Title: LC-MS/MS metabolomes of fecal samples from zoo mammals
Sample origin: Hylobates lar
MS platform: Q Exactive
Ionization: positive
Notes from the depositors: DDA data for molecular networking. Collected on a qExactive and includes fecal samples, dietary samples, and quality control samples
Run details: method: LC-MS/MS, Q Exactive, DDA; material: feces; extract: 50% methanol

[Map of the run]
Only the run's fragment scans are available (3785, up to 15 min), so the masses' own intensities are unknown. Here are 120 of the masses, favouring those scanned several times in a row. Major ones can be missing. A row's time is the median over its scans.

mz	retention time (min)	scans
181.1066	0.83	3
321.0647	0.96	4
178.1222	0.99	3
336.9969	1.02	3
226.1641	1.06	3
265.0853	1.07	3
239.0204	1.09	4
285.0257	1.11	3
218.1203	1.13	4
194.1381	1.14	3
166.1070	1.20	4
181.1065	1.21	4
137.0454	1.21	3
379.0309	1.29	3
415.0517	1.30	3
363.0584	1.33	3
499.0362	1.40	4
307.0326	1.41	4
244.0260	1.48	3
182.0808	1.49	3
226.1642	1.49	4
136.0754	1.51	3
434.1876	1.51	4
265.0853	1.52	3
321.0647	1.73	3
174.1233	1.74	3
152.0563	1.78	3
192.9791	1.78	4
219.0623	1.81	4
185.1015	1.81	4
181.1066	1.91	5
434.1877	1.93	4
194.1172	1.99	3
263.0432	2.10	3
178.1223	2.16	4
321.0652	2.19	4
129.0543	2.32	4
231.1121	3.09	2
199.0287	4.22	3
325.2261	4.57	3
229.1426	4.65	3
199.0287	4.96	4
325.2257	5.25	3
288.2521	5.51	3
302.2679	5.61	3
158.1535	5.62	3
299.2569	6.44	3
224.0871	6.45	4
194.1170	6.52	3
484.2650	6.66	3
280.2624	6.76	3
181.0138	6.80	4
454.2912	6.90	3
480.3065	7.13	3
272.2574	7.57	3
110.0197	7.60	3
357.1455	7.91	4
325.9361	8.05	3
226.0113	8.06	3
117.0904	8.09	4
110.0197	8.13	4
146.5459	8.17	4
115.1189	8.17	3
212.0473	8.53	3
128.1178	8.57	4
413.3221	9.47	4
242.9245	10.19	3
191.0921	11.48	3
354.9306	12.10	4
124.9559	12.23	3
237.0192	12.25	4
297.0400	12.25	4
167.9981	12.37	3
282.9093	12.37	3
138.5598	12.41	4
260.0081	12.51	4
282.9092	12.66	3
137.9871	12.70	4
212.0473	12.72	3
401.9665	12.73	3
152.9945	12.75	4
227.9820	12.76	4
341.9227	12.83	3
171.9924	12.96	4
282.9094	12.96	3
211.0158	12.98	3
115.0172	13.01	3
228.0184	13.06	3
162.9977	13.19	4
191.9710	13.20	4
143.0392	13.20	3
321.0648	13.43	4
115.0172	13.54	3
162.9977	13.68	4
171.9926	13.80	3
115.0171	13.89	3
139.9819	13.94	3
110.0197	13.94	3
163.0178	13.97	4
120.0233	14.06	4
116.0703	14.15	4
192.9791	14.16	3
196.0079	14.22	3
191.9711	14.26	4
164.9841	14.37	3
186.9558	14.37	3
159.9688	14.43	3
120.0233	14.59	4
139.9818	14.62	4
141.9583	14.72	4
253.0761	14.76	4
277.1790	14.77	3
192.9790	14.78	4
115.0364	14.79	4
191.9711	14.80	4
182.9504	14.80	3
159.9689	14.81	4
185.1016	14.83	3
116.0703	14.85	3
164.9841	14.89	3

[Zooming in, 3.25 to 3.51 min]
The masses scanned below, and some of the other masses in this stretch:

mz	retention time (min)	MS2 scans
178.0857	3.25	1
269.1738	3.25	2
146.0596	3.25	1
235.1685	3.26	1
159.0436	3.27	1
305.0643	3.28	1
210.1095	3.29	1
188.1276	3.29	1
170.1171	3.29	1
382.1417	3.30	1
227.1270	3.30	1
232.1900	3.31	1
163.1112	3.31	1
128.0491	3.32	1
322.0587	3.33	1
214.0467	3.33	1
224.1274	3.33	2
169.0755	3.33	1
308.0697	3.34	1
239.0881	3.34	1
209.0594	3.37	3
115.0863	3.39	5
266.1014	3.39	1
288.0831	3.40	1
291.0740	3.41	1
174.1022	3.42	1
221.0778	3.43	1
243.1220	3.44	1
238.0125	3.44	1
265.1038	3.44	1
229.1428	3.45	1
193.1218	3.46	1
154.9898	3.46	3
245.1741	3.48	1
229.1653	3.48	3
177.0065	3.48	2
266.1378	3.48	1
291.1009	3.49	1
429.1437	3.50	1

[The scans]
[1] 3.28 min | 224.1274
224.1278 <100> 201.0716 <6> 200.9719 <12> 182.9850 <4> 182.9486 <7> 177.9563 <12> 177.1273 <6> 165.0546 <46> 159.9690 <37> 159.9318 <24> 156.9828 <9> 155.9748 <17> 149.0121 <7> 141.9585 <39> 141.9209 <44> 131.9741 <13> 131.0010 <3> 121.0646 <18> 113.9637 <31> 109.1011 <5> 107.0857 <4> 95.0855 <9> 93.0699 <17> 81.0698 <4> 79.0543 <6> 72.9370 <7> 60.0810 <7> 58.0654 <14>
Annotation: Best ion formula, uncertain: C12H18NO3+. This scan alone may not settle the call. Some main peaks are unassigned, so the spectrum may be mixed.

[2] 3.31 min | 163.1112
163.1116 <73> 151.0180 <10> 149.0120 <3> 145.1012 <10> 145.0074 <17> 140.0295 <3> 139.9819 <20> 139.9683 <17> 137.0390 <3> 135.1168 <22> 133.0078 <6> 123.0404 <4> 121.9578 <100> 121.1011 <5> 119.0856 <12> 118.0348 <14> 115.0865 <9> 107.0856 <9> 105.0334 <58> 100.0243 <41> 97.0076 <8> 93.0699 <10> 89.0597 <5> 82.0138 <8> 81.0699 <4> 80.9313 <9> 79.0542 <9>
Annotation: Composition C11H15O+; not identified further. Possibly formed in the source.

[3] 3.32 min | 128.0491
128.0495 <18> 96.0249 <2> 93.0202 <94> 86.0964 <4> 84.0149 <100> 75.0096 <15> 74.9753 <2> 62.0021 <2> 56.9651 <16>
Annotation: Best ion formula, uncertain: C9H6N+. Possibly formed in the source. Some main peaks are unassigned, so the spectrum may be mixed.

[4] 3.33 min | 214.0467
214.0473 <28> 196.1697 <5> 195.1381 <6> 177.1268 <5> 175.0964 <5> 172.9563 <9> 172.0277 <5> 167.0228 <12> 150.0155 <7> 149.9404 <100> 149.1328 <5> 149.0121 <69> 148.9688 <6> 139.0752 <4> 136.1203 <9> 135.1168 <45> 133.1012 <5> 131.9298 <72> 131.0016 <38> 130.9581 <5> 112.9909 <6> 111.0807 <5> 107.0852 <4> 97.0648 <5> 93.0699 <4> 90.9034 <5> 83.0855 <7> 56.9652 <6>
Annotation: Composition C10H9NNaO3+; not identified further. This ion alone may not settle the call. Some main peaks are unassigned, so the spectrum may be mixed.

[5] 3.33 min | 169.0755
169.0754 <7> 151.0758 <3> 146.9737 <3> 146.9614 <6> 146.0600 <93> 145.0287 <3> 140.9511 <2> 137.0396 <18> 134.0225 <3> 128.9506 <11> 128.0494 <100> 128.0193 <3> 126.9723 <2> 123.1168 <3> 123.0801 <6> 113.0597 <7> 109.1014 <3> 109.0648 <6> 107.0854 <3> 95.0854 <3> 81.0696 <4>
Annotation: Probably not a sample metabolite as such: calcium adduct ion, CaC5H13N4+.

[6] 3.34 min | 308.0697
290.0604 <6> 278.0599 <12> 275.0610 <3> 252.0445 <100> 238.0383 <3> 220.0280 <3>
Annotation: Precursor loses CH2O to 278.0599. Tentative formulas, best first: C13H14N3O4S+ 0.18.

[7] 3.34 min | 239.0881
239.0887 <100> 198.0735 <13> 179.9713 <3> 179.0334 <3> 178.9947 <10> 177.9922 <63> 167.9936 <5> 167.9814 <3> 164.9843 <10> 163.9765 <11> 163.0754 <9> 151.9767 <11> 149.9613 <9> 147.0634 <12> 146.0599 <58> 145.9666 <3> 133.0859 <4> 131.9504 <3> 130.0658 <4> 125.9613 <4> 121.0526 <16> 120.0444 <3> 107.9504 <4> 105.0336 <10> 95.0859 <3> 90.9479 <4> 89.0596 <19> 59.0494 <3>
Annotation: Best ion formula, uncertain: C10H16NaO5+. The call may need more than this one scan. Some main peaks are unassigned, so the spectrum may be mixed.

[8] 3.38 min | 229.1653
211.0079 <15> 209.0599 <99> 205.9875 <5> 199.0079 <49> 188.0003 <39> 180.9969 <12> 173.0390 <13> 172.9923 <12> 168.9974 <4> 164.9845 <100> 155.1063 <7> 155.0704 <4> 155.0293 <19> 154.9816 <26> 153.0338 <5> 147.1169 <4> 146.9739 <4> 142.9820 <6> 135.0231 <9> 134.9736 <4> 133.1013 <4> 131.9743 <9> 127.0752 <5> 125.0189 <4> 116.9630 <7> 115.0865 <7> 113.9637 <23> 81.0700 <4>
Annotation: Best ion formula, uncertain: C10H21N4O2+. The call may need more than this one scan. Some main peaks are unassigned, so the spectrum may be mixed.

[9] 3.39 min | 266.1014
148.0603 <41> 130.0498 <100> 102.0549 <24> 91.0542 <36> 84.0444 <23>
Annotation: [M+H]+ of N-Phenylacetylglutamic acid (C13H15NO5); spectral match. C(CCC(=O)O)(NC(=O)Cc1ccccc1)C(=O)O.
Fragment ions:
m/z 84.0444 C4H6NO+
m/z 91.0542 C7H7+ benzyl/tropylium
m/z 102.0549 C4H8NO2+
m/z 130.0498 C5H8NO3+
m/z 148.0603 C5H10NO4+ (*NC(CCC(=O)O)C(=O)O)

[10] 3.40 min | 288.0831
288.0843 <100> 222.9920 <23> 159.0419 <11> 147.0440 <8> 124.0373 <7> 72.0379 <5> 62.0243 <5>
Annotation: Appears at about the same time as scan 9, and together they fit one molecule, C13H15NO5, as [M+H]+ there and [M+Na]+ here. The ion is then C13H15NNaO5+.
Fragment ions:
m/z 62.0243 CH4NO2+
m/z 124.0373 C4H7NNaO2+
m/z 147.0440 C9H7O2+
m/z 159.0419 C8H8NaO2+
m/z 288.0843 C13H15NNaO5+ (precursor)

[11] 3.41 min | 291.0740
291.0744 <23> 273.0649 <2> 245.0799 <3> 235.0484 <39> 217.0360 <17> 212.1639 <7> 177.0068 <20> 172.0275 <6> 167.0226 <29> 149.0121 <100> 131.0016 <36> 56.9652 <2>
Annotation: Likely metal adduct ion.

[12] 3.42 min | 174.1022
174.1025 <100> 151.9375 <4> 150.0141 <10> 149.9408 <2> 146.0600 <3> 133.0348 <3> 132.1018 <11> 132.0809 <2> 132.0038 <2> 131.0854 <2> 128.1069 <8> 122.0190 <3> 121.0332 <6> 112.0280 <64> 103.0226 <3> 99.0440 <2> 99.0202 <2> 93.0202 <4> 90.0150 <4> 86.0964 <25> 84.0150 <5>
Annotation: No confident match or formula.

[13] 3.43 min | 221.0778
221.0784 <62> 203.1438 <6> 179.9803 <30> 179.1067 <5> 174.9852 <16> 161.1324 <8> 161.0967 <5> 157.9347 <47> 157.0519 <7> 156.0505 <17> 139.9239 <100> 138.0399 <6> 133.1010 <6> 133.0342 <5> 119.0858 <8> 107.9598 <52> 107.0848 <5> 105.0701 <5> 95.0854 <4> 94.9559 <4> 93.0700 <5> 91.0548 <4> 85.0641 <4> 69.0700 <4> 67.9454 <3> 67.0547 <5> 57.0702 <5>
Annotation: Best ion formula, uncertain: C10H14NaO4+. This scan alone may not settle the call. Some main peaks are unassigned, so the spectrum may be mixed.

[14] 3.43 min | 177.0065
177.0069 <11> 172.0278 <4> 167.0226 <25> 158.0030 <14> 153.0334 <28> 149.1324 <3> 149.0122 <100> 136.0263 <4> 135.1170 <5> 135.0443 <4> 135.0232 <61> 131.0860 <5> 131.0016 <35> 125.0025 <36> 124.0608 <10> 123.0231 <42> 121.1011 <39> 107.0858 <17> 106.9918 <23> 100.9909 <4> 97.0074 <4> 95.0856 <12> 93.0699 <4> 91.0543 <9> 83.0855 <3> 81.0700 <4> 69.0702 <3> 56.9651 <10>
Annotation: Probably not a sample metabolite as such: calcium adduct ion, CaC5H8NO2Na+.

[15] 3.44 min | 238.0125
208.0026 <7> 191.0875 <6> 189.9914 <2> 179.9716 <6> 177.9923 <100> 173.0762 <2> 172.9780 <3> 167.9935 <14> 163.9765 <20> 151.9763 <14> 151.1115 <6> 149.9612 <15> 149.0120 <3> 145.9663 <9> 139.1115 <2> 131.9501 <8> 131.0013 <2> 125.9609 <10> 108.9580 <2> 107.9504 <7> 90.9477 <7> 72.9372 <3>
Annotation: Likely inorganic or metal-containing ion.

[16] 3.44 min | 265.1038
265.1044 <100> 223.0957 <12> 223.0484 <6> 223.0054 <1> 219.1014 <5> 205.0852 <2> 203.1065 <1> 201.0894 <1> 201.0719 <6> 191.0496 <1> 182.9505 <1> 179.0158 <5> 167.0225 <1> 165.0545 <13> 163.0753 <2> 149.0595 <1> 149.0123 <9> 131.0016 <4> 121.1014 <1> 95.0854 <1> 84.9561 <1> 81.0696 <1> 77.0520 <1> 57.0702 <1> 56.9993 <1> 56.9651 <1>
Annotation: Composition C12H18NaO5+; not identified further. This ion alone may not settle the call.

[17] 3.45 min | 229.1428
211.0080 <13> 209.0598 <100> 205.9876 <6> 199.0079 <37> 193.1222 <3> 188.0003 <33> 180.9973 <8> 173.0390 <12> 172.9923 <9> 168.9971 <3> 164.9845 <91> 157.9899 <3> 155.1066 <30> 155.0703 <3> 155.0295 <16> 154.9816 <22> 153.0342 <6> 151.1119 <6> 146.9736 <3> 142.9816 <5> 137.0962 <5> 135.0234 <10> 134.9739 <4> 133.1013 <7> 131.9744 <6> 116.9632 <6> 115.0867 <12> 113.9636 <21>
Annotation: Best ion formula, uncertain: C12H21O4+. This ion alone may not settle the call. Some main peaks are unassigned, so the spectrum may be mixed.

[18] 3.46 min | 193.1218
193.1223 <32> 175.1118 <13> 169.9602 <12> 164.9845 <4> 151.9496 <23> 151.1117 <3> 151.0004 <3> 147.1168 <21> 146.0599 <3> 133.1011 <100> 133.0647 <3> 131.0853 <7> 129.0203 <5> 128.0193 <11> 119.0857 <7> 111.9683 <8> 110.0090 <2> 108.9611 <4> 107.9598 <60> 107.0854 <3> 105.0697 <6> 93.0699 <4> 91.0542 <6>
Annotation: [M+H-H2O]+ of C12H18O3; best candidate, uncertain: Jasmonic acid, CCC=CCC1C(=O)CCC1CC(=O)O.
Ranked candidates:
Jasmonic acid, CCC=CCC1C(=O)CCC1CC(=O)O as [M+H-H2O]+ (59%)
3a,4,5,5a,6,7,8,9b-octahydro-3H-benzo[g][1]benzofuran-2-one, O=C1CC2CCC3CCCC=C3C2O1 as [M+H]+ (4%)
C=C1CC2CCCC3CC(=O)OC23C1 as [M+H]+ (4%)
none of these (33%)
Fragment ions:
m/z 91.0542 C7H7+
m/z 105.0697 C8H9+ (C4H8O2 lost)
m/z 119.0857 C9H11+ (C3H6O2 lost)
m/z 131.0853 C10H11+ (C2H6O2 lost)
m/z 133.1011 C10H13+ (C2H4O2 lost)
m/z 147.1168 C11H15+ (CH2O2 lost)
m/z 175.1118 C12H15O+ (H2O lost)
m/z 193.1223 C12H17O2+ (precursor)

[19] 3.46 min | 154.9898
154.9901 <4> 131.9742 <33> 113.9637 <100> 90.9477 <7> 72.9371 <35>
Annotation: Likely inorganic or metal-containing ion.

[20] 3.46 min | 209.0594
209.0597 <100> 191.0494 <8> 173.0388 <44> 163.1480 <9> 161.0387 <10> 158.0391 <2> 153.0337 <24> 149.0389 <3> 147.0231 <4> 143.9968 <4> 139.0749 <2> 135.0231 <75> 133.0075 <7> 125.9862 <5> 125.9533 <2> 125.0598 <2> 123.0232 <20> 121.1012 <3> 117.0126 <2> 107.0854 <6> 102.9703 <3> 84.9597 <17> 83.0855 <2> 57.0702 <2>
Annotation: Precursor loses H2O to 191.0494, 2 H2O to 173.0388. Tentative formulas, best first: C14H9O2+ 0.87.

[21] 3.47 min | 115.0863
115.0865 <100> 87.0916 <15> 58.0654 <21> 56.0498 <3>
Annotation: [M+H]+ of C5H10N2O; best candidate, uncertain: 1,3-Dimethyl-2-imidazolidinone, CN1CCN(C)C1=O.
Ranked candidates for C5H10N2O [M+H]+:
1,3-Dimethyl-2-imidazolidinone, CN1CCN(C)C1=O (68%)
1-methylpiperazin-2-one, CN1CCNCC1=O (7%)
none of these (25%)
Fragment ions:
m/z 56.0498 C3H6N+ (C2H5NO lost)
m/z 58.0654 C3H8N+ (C2H3NO lost)
m/z 87.0916 C4H11N2+ (CO lost)
m/z 115.0865 C5H11N2O+ (precursor)

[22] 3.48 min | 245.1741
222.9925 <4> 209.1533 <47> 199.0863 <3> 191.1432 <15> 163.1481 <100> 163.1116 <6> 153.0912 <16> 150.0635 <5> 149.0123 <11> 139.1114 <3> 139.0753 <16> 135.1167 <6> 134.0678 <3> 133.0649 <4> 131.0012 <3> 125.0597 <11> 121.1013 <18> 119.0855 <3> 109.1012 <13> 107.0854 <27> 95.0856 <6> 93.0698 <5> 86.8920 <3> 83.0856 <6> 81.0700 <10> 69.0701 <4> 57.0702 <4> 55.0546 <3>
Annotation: C13H25O4+; most likely C13H24O4 as [M+H]+. No structure assigned.
Fragment ions:
m/z 57.0702 C4H9+
m/z 81.0700 C6H9+
m/z 83.0856 C6H11+
m/z 93.0698 C7H9+
m/z 95.0856 C7H11+
m/z 107.0854 C8H11+
m/z 109.1012 C8H13+
m/z 121.1013 C9H13+
m/z 125.0597 C7H9O2+
m/z 135.1167 C10H15+
m/z 163.1116 C11H15O+
m/z 163.1481 C12H19+
m/z 191.1432 C13H19O+ (3 H2O lost)
m/z 209.1533 C13H21O2+ (2 H2O lost)

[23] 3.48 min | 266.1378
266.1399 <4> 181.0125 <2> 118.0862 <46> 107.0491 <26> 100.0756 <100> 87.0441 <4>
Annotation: Composition C14H20NO4+; not identified further.
Fragment ions:
m/z 87.0441 C4H7O2+
m/z 100.0756 C5H10NO+
m/z 107.0491 C7H7O+
m/z 118.0862 C5H12NO2+
m/z 266.1399 C14H20NO4+ (precursor)

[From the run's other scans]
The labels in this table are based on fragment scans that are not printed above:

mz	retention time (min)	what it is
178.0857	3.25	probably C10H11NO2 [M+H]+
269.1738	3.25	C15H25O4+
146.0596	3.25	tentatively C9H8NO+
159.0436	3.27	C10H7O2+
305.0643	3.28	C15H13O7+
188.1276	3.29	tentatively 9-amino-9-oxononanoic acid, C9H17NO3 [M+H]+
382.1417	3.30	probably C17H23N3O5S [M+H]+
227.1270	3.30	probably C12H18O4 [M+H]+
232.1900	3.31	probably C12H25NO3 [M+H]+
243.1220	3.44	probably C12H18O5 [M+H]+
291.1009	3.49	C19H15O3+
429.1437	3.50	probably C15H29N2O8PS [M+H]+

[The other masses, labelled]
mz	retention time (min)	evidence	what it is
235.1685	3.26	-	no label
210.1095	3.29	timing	probably [M+Na]+ of the molecule that gives 188.1276 (tentatively 9-amino-9-oxononanoic acid)
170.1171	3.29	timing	probably [M+H-H2O]+ of the molecule that gives 188.1276 (tentatively 9-amino-9-oxononanoic acid)
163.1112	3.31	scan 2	probably C11H15O+
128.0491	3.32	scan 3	tentatively C9H6N+ (the spectrum may be mixed)
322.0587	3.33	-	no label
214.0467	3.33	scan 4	probably C10H9NNaO3+ (the spectrum may be mixed)
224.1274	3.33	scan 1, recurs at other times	tentatively C12H18NO3+ (the spectrum may be mixed) (perhaps background, or a peak's tail)
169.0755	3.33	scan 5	probably a calcium adduct ion
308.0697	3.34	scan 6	no label
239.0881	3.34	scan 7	tentatively C10H16NaO5+ (the spectrum may be mixed)
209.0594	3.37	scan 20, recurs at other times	no label (perhaps background, or a peak's tail)
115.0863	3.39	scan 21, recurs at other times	tentatively 1,3-Dimethyl-2-imidazolidinone, C5H10N2O [M+H]+ (perhaps background, or a peak's tail)
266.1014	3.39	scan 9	putatively N-Phenylacetylglutamic acid, C13H15NO5 [M+H]+
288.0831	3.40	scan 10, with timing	probably [M+Na]+ of the molecule that gives 266.1014 (putatively N-Phenylacetylglutamic acid)
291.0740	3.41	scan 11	probably a metal adduct ion
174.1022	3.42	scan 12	no label
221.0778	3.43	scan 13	tentatively C10H14NaO4+ (the spectrum may be mixed)
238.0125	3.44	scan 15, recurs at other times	probably an inorganic or metal-containing ion (perhaps background, or a peak's tail)
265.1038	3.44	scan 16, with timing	probably [M+Na]+ of the molecule that gives 243.1220 (C12H18O5)
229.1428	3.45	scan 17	tentatively C12H21O4+ (the spectrum may be mixed)
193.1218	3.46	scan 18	tentatively Jasmonic acid, C12H18O3 [M+H-H2O]+
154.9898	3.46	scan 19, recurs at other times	probably an inorganic or metal-containing ion (perhaps background, or a peak's tail)
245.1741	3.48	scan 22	probably C13H24O4 [M+H]+
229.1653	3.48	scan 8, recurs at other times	tentatively C10H21N4O2+ (the spectrum may be mixed) (perhaps background, or a peak's tail)
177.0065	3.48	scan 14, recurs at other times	probably a calcium adduct ion (perhaps background, or a peak's tail)
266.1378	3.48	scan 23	C14H20NO4+

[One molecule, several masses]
- At 3.29 min, 3 masses probably come from one molecule, tentatively 9-amino-9-oxononanoic acid (C9H17NO3): 188.1276 [M+H]+, 210.1095 [M+Na]+ and 170.1171 [M+H-H2O]+.
- At 3.39 min, 2 masses probably come from one molecule, putatively N-Phenylacetylglutamic acid (C13H15NO5): 266.1014 [M+H]+ and 288.0831 [M+Na]+.
- At 3.44 min, 2 masses probably come from one molecule, C12H18O5: 243.1220 [M+H]+ and 265.1038 [M+Na]+.